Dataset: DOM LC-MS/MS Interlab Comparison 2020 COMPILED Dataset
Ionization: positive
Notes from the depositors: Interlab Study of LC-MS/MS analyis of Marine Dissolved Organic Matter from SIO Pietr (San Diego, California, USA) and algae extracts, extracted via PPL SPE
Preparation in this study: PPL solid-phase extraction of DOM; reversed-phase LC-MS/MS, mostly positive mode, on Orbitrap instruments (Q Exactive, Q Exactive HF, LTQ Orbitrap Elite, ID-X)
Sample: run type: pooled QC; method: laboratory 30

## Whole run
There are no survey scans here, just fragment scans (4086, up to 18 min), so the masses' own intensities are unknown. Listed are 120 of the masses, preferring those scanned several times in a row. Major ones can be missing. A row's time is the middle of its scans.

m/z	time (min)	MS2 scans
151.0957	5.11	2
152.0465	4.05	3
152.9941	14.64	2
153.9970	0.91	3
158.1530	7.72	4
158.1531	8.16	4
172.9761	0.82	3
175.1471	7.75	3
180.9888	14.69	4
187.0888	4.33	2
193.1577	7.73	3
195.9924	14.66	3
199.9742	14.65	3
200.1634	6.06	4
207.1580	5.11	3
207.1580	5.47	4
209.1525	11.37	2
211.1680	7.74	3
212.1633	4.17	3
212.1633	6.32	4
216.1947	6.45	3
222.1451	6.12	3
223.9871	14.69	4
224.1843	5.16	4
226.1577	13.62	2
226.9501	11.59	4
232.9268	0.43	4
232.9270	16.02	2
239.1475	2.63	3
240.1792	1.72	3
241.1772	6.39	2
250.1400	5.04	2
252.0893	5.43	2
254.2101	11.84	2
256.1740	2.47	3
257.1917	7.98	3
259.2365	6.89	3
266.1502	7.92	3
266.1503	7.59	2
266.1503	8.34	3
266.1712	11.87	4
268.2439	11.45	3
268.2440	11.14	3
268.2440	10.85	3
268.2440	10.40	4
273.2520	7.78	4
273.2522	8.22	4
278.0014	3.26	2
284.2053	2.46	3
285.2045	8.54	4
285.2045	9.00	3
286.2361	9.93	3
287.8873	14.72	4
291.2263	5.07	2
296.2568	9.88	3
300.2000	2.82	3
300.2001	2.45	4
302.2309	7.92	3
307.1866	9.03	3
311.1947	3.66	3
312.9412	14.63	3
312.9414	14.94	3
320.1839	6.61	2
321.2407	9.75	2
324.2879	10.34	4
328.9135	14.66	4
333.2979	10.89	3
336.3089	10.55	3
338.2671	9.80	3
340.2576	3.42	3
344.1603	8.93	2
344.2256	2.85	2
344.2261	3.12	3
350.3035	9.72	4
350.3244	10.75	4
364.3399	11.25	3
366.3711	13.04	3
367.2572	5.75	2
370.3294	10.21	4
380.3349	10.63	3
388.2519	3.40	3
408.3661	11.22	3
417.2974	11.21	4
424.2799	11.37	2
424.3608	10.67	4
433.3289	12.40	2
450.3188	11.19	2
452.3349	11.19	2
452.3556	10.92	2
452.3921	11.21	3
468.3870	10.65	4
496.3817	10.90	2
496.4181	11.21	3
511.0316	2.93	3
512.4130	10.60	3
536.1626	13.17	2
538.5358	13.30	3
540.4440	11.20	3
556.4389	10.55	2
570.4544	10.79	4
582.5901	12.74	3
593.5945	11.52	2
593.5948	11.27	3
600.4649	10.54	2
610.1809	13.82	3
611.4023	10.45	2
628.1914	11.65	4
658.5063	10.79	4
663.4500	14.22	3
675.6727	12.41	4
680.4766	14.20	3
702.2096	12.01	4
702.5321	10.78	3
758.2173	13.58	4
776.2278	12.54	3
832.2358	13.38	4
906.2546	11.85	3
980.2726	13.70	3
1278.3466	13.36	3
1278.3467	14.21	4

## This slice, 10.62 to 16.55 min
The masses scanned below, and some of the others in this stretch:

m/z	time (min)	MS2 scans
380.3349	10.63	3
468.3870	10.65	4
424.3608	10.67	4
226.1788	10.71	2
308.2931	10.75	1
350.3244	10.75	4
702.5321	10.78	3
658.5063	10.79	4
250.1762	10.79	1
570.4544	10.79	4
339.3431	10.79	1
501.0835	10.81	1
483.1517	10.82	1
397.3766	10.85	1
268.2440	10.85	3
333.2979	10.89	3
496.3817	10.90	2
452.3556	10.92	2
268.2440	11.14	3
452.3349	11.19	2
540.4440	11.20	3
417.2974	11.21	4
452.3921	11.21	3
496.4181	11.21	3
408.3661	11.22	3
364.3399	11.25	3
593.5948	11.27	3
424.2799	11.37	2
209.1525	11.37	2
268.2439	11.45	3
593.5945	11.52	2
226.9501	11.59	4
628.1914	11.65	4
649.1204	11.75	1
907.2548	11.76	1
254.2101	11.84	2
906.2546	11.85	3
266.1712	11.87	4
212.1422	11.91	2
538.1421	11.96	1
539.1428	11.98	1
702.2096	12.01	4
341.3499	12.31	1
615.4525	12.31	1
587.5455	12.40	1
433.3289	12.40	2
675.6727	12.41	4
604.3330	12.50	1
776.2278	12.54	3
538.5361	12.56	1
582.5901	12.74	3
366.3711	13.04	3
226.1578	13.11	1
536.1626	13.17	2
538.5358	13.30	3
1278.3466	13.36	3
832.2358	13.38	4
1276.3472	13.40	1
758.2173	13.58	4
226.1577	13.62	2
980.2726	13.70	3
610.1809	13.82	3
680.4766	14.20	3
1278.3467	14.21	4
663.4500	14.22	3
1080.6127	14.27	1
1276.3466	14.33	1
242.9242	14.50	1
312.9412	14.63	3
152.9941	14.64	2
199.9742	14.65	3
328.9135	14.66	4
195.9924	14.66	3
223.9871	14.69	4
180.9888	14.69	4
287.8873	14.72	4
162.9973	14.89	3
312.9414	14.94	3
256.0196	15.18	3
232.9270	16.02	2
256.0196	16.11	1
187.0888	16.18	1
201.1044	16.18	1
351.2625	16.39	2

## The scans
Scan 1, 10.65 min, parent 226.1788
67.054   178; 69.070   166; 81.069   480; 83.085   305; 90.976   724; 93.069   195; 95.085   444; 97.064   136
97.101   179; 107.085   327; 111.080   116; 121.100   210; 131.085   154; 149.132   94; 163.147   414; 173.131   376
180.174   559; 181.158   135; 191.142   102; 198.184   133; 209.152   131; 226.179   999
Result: Best ion formula, uncertain: C13H24NO2+. Confidence 0.88.
Assigned peaks: 226.179 = precursor; 209.152 = C13H21O2+ loss of NH3; 198.184 = C12H24NO+ loss of CO; 191.142 = C13H19O+ loss of H2O + NH3; 181.158 = C12H21O+ loss of CH3NO; 180.174 = C12H22N+ loss of CH2O2; 173.131 = C13H17+ loss of 2 H2O + NH3; 163.147 = C12H19+ loss of CH5NO2; 149.132 = C11H17+ loss of C2H7NO2; 131.085 = C10H11+; 121.100 = C9H13+; 111.080 = C7H11O+; 107.085 = C8H11+; 97.101 = C7H13+; 97.064 = C6H9O+; 95.085 = C7H11+; 93.069 = C7H9+; 83.085 = C6H11+; 81.069 = C6H9+; 69.070 = C5H9+; 67.054 = C5H7+

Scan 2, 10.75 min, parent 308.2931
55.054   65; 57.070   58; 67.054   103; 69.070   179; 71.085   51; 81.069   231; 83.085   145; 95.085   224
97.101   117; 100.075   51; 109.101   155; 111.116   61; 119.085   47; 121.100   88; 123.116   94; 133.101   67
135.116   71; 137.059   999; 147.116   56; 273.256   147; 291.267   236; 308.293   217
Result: Best ion formula, uncertain: C20H38NO+. Confidence 0.82.
Assigned peaks: 308.293 = precursor; 291.267 = C20H35O+ loss of NH3; 273.256 = C20H33+ loss of H2O + NH3; 147.116 = C11H15+; 135.116 = C10H15+; 133.101 = C10H13+; 123.116 = C9H15+; 121.100 = C9H13+; 119.085 = C9H11+; 111.116 = C8H15+; 109.101 = C8H13+; 100.075 = C5H10NO+; 97.101 = C7H13+; 95.085 = C7H11+; 83.085 = C6H11+; 81.069 = C6H9+; 71.085 = C5H11+; 69.070 = C5H9+; 67.054 = C5H7+; 57.070 = C4H9+; 55.054 = C4H7+

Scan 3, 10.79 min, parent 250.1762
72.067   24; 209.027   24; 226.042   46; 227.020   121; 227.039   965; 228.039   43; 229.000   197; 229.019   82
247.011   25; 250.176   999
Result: The ion is C13H25NNaO2+. This ion alone may not settle the call. Some main peaks are unassigned, so the spectrum may be mixed.

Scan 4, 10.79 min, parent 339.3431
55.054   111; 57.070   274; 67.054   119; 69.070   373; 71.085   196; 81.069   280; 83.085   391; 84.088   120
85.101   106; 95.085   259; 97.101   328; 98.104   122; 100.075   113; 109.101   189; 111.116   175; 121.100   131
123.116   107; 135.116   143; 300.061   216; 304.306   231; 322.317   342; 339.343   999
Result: Likely formula C22H43NO ([M+H]+, ion C22H44NO+). The selected precursor is its M+1 isotope peak. Confidence 0.72.

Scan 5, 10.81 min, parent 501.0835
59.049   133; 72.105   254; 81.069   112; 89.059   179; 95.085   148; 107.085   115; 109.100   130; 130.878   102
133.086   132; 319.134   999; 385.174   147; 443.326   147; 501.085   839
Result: Best ion formula, uncertain: C23H21F3KN2O3S+. This ion alone may not settle the call. Confidence 0.79.
Assigned peaks: 501.085 = precursor; 319.134 = C21H18FNO+•; 109.100 = C8H13+; 95.085 = C7H11+; 81.069 = C6H9+; 59.049 = C3H7O+

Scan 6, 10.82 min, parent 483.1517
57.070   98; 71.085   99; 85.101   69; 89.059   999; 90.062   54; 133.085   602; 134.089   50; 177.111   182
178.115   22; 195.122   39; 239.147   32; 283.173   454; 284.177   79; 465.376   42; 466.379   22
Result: Fragments with one fitting formula: 133.085 C6H13O3+, 89.059 C4H9O2+, 85.101 C6H13+, 71.085 C5H11+, 57.070 C4H9+. Often a marker: 133.085 (polyethylene glycol unit), 89.059 (polyethylene glycol unit); isomers are possible. Formula: undetermined. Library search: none.

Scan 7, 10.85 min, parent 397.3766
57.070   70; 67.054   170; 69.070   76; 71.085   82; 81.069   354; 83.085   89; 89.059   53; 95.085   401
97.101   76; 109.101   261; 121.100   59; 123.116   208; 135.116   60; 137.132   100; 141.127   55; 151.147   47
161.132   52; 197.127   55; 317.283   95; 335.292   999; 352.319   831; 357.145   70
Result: Precursor loses C2H7N to 352.319. Fragments with one fitting formula: 161.132 C12H17+, 141.127 C9H17O+, 137.132 C10H17+, 135.116 C10H15+, 123.116 C9H15+, 121.100 C9H13+, 109.101 C8H13+, 97.101 C7H13+, 95.085 C7H11+, 89.059 C4H9O2+, 83.085 C6H11+, 81.069 C6H9+, 71.085 C5H11+, 69.070 C5H9+, 67.054 C5H7+, 57.070 C4H9+. Candidate ion formulas, none certain: C24H49N2O2+ 0.28. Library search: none.

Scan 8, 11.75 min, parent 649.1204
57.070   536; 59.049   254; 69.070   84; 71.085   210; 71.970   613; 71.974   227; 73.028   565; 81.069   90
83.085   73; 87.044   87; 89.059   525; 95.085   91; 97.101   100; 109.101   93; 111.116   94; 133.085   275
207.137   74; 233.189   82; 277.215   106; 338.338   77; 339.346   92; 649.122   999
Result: Fragments with one fitting formula: 133.085 C6H13O3+, 111.116 C8H15+, 109.101 C8H13+, 97.101 C7H13+, 95.085 C7H11+, 89.059 C4H9O2+, 87.044 C4H7O2+, 83.085 C6H11+, 81.069 C6H9+, 73.028 C3H5O2+, 71.085 C5H11+, 69.070 C5H9+, 59.049 C3H7O+, 57.070 C4H9+. Often a marker: 133.085 (polyethylene glycol unit), 89.059 (polyethylene glycol unit); isomers are possible. Formula: undetermined. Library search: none.

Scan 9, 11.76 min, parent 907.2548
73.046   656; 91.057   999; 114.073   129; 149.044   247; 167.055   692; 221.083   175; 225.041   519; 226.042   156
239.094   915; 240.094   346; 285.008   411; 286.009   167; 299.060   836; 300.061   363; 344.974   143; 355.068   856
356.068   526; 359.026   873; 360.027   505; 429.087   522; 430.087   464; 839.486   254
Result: Reads as siloxane background ion. Confidence 0.95.

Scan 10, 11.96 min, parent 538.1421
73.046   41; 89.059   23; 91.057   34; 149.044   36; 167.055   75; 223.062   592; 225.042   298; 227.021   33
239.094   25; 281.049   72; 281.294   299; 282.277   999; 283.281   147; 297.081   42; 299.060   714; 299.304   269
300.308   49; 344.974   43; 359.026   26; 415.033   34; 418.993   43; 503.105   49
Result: Reads as siloxane background ion. Confidence 0.95.

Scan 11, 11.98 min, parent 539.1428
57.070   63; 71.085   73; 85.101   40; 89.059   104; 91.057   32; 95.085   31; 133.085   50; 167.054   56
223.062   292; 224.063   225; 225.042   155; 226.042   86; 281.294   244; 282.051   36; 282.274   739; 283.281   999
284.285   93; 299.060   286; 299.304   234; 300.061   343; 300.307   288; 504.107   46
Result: Fragments with one fitting formula: 133.085 C6H13O3+, 89.059 C4H9O2+, 71.085 C5H11+, 57.070 C4H9+. Formula: undetermined. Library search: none.

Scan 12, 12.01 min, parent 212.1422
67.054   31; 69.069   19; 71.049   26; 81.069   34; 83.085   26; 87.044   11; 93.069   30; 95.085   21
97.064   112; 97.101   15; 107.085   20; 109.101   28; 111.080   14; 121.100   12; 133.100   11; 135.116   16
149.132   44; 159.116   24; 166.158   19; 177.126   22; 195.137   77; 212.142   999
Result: Fragments with one fitting formula: 159.116 C12H15+, 133.100 C10H13+, 121.100 C9H13+, 109.101 C8H13+, 107.085 C8H11+, 97.101 C7H13+, 95.085 C7H11+, 93.069 C7H9+, 83.085 C6H11+, 81.069 C6H9+, 69.069 C5H9+, 67.054 C5H7+. Formula: undetermined. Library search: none.

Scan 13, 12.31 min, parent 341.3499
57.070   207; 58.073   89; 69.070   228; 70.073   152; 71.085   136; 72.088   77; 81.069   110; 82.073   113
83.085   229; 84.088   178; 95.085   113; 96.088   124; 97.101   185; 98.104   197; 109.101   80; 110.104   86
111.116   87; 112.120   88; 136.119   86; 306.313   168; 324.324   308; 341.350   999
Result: Precursor loses NH3 to 324.324, H2O + NH3 to 306.313. Fragments with one fitting formula: 111.116 C8H15+, 109.101 C8H13+, 97.101 C7H13+, 95.085 C7H11+, 83.085 C6H11+, 81.069 C6H9+, 71.085 C5H11+, 69.070 C5H9+, 57.070 C4H9+. Candidate ion formulas, none certain: C21H45N2O+ 0.49. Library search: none.

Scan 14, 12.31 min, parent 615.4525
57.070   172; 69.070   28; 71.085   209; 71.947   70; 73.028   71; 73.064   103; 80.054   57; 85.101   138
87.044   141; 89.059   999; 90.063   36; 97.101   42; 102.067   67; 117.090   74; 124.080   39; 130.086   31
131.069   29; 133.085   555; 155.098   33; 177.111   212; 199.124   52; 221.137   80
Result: Fragments with one fitting formula: 133.085 C6H13O3+, 117.090 C6H13O2+, 89.059 C4H9O2+, 87.044 C4H7O2+, 85.101 C6H13+, 73.064 C4H9O+, 73.028 C3H5O2+, 71.085 C5H11+, 57.070 C4H9+. Often a marker: 133.085 (polyethylene glycol unit), 89.059 (polyethylene glycol unit); isomers are possible. Formula: undetermined. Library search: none.

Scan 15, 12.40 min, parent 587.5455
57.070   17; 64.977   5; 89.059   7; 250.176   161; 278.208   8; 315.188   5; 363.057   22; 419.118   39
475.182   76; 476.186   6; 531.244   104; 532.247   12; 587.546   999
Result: The ion is C36H72N2NaO2+. This ion alone may not settle the call.

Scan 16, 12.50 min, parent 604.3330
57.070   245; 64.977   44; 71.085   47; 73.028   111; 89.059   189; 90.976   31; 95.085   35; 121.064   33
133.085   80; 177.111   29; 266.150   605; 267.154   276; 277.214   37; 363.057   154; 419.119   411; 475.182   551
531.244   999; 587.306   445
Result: Precursor loses NH3 to 587.306. Fragments with one fitting formula: 133.085 C6H13O3+, 89.059 C4H9O2+, 73.028 C3H5O2+, 57.070 C4H9+. Often a marker: 89.059 (polyethylene glycol unit); isomers are possible. Candidate ion formulas, none certain: C33H47N3NaO6+ 0.15. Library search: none.

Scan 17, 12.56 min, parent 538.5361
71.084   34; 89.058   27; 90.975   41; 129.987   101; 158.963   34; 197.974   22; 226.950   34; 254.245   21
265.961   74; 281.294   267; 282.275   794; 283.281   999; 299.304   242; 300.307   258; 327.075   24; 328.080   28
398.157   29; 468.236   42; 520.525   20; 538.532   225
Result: Best ion formula, uncertain: C34H69N2O2+. The selected precursor is its M+1 isotope peak.

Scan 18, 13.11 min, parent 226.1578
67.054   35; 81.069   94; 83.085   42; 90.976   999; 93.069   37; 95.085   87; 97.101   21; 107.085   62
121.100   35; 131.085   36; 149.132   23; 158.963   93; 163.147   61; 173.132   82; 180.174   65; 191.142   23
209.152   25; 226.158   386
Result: Fragments with one fitting formula: 173.132 C13H17+, 107.085 C8H11+, 95.085 C7H11+, 81.069 C6H9+. Formula: undetermined. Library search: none.

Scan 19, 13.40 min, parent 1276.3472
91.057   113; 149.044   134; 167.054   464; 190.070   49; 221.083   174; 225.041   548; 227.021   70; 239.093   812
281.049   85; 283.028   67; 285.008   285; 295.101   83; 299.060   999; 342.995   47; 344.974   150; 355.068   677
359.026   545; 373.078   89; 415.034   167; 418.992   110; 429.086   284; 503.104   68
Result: Reads as siloxane background ion. Confidence 0.95.

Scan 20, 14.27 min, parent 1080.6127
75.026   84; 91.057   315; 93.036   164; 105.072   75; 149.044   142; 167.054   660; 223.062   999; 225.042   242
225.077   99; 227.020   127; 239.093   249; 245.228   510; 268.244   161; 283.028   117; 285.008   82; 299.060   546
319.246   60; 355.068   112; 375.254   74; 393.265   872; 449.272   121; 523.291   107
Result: Reads as siloxane background ion. Confidence 0.95.

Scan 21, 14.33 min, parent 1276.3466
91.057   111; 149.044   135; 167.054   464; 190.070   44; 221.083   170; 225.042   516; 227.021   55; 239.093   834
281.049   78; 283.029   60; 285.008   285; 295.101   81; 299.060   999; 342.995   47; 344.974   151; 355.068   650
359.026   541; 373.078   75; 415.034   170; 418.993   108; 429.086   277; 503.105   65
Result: Reads as siloxane background ion. Confidence 0.95.

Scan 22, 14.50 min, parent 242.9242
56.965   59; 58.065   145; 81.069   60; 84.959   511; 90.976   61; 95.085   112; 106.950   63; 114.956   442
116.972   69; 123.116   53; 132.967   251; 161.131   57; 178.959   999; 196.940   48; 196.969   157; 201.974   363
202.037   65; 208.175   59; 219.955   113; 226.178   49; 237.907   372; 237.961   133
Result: Reads as inorganic or metal-containing ion. Confidence 0.80.

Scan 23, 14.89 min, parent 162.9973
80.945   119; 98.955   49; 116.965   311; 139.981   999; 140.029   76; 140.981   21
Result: Reads as inorganic or metal-containing ion. Confidence 0.80.

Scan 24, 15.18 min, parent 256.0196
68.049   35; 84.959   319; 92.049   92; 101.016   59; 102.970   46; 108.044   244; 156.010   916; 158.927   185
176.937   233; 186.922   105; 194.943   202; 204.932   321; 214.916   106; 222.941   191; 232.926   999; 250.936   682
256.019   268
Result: The ion is C9H10N3O2S2+. Some main peaks are unassigned, so the spectrum may be mixed.

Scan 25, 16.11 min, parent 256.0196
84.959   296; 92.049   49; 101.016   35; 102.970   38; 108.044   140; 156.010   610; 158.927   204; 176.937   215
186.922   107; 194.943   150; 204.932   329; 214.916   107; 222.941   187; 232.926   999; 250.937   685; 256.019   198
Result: The ion is C9H10N3O2S2+. Some main peaks are unassigned, so the spectrum may be mixed.

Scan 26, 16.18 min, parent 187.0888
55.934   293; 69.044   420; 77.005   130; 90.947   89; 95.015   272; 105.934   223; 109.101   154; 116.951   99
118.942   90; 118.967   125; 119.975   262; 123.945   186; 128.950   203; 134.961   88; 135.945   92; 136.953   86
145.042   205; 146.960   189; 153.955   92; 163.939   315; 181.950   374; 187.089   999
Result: Precursor loses C3H6 to 145.042. Fragments with one fitting formula: 109.101 C8H13+, 69.044 C3H5N2+. Formula: undetermined. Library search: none.

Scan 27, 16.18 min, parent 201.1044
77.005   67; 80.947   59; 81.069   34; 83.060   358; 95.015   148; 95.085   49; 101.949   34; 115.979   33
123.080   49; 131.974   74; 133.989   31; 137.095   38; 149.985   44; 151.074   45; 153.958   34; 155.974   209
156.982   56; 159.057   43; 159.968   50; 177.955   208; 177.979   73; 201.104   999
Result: Precursor loses C3H6 to 159.057. Fragments with one fitting formula: 137.095 C9H13O+, 123.080 C8H11O+, 95.085 C7H11+, 83.060 C4H7N2+, 81.069 C6H9+. Formula: undetermined. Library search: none.

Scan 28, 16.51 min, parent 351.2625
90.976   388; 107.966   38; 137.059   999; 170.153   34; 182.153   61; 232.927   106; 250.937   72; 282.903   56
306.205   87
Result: Best ion formula, uncertain: C20H35N2O3+. Confidence 0.51.
Assigned peaks: 306.205 = C18H28NO3+ loss of C2H7N; 182.153 = C11H20NO+; 137.059 = C8H9O2+

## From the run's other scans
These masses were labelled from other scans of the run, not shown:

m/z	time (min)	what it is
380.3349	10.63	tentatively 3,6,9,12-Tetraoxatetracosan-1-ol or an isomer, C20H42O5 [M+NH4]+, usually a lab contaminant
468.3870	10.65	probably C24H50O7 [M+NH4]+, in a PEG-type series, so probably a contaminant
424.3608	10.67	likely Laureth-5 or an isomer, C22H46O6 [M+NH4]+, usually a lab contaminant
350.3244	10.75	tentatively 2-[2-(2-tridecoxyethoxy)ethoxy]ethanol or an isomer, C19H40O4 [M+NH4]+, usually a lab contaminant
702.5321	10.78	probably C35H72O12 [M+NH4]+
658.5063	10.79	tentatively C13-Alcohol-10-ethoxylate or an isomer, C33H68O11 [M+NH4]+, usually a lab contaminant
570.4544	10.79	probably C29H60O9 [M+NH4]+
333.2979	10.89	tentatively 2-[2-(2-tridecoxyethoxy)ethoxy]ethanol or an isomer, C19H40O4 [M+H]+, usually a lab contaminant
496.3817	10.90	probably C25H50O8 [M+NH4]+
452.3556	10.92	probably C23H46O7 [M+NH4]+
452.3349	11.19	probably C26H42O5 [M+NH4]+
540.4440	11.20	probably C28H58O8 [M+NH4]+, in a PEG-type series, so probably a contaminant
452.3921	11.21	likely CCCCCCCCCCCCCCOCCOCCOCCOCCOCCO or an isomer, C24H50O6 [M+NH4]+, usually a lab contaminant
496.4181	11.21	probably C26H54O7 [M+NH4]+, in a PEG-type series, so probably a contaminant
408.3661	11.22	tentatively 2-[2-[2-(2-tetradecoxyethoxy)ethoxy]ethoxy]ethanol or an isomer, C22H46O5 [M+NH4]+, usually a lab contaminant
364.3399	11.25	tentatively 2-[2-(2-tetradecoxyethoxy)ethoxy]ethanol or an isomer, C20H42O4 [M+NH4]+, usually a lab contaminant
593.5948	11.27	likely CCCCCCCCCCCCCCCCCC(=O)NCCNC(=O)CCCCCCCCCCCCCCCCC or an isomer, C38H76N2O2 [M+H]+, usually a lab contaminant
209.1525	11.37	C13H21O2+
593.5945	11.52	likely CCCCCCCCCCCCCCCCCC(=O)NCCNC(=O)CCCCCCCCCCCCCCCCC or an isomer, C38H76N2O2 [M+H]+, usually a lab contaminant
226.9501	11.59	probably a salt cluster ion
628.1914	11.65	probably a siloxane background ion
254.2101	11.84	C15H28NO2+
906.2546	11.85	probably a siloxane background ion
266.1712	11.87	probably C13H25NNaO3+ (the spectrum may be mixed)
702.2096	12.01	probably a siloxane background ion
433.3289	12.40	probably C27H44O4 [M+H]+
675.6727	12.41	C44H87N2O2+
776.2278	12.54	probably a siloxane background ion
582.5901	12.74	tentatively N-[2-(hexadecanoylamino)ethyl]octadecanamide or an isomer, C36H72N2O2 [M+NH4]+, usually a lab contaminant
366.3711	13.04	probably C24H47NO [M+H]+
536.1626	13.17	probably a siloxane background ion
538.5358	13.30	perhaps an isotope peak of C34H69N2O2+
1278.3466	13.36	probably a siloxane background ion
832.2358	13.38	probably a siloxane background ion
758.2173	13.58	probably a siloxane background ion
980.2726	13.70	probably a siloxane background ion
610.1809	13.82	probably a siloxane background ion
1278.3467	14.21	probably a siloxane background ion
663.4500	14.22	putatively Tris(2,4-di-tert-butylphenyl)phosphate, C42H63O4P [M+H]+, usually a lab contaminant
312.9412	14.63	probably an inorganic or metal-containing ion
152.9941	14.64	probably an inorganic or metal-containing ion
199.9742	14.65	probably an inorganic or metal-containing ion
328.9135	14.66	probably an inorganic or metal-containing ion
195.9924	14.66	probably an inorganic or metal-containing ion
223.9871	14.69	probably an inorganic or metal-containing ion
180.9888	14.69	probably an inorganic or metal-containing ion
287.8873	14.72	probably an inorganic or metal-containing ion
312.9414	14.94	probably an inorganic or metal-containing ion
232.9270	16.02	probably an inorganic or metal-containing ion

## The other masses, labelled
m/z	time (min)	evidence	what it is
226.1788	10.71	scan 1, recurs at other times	tentatively C13H24NO2+ (perhaps background, or a peak's tail)
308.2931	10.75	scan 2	tentatively C20H38NO+
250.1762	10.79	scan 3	probably C13H25NNaO2+ (the spectrum may be mixed)
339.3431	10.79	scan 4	perhaps an isotope peak of C22H44NO+
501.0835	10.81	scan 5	tentatively C23H21F3KN2O3S+
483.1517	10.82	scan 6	unknown
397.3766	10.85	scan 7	unknown
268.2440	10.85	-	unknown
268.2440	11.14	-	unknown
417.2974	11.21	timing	probably [M+H-H2O]+ of the molecule that gives 452.3349 (C26H42O5)
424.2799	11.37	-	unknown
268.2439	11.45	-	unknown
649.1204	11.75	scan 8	unknown
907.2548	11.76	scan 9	probably a siloxane background ion
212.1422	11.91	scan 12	unknown
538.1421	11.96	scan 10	probably a siloxane background ion
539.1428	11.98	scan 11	unknown
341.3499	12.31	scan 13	unknown
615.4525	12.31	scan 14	unknown
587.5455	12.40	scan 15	probably C36H72N2NaO2+
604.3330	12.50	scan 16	unknown
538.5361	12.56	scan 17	perhaps an isotope peak of C34H69N2O2+
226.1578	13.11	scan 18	unknown
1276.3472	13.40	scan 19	probably a siloxane background ion
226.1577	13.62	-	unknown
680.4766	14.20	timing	probably [M+NH4]+ of the molecule that gives 663.4500 (putatively Tris(2,4-di-tert-butylphenyl)phosphate), usually a lab contaminant
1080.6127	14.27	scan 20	probably a siloxane background ion
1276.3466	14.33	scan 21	probably a siloxane background ion
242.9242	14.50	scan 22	probably an inorganic or metal-containing ion
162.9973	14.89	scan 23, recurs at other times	probably an inorganic or metal-containing ion (perhaps background, or a peak's tail)
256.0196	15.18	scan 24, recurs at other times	probably C9H10N3O2S2+ (the spectrum may be mixed) (perhaps background, or a peak's tail)
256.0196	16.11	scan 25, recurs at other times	probably C9H10N3O2S2+ (the spectrum may be mixed) (perhaps background, or a peak's tail)
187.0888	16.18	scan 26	unknown
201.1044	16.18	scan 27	unknown
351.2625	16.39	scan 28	tentatively C20H35N2O3+

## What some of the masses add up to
- At 11.19 min, 2 masses probably come from one molecule, C26H42O5: 452.3349 [M+NH4]+ and 417.2974 [M+H-H2O]+.
- At 14.22 min, 2 masses probably come from one molecule, putatively Tris(2,4-di-tert-butylphenyl)phosphate (C42H63O4P), usually a lab contaminant: 663.4500 [M+H]+ and 680.4766 [M+NH4]+.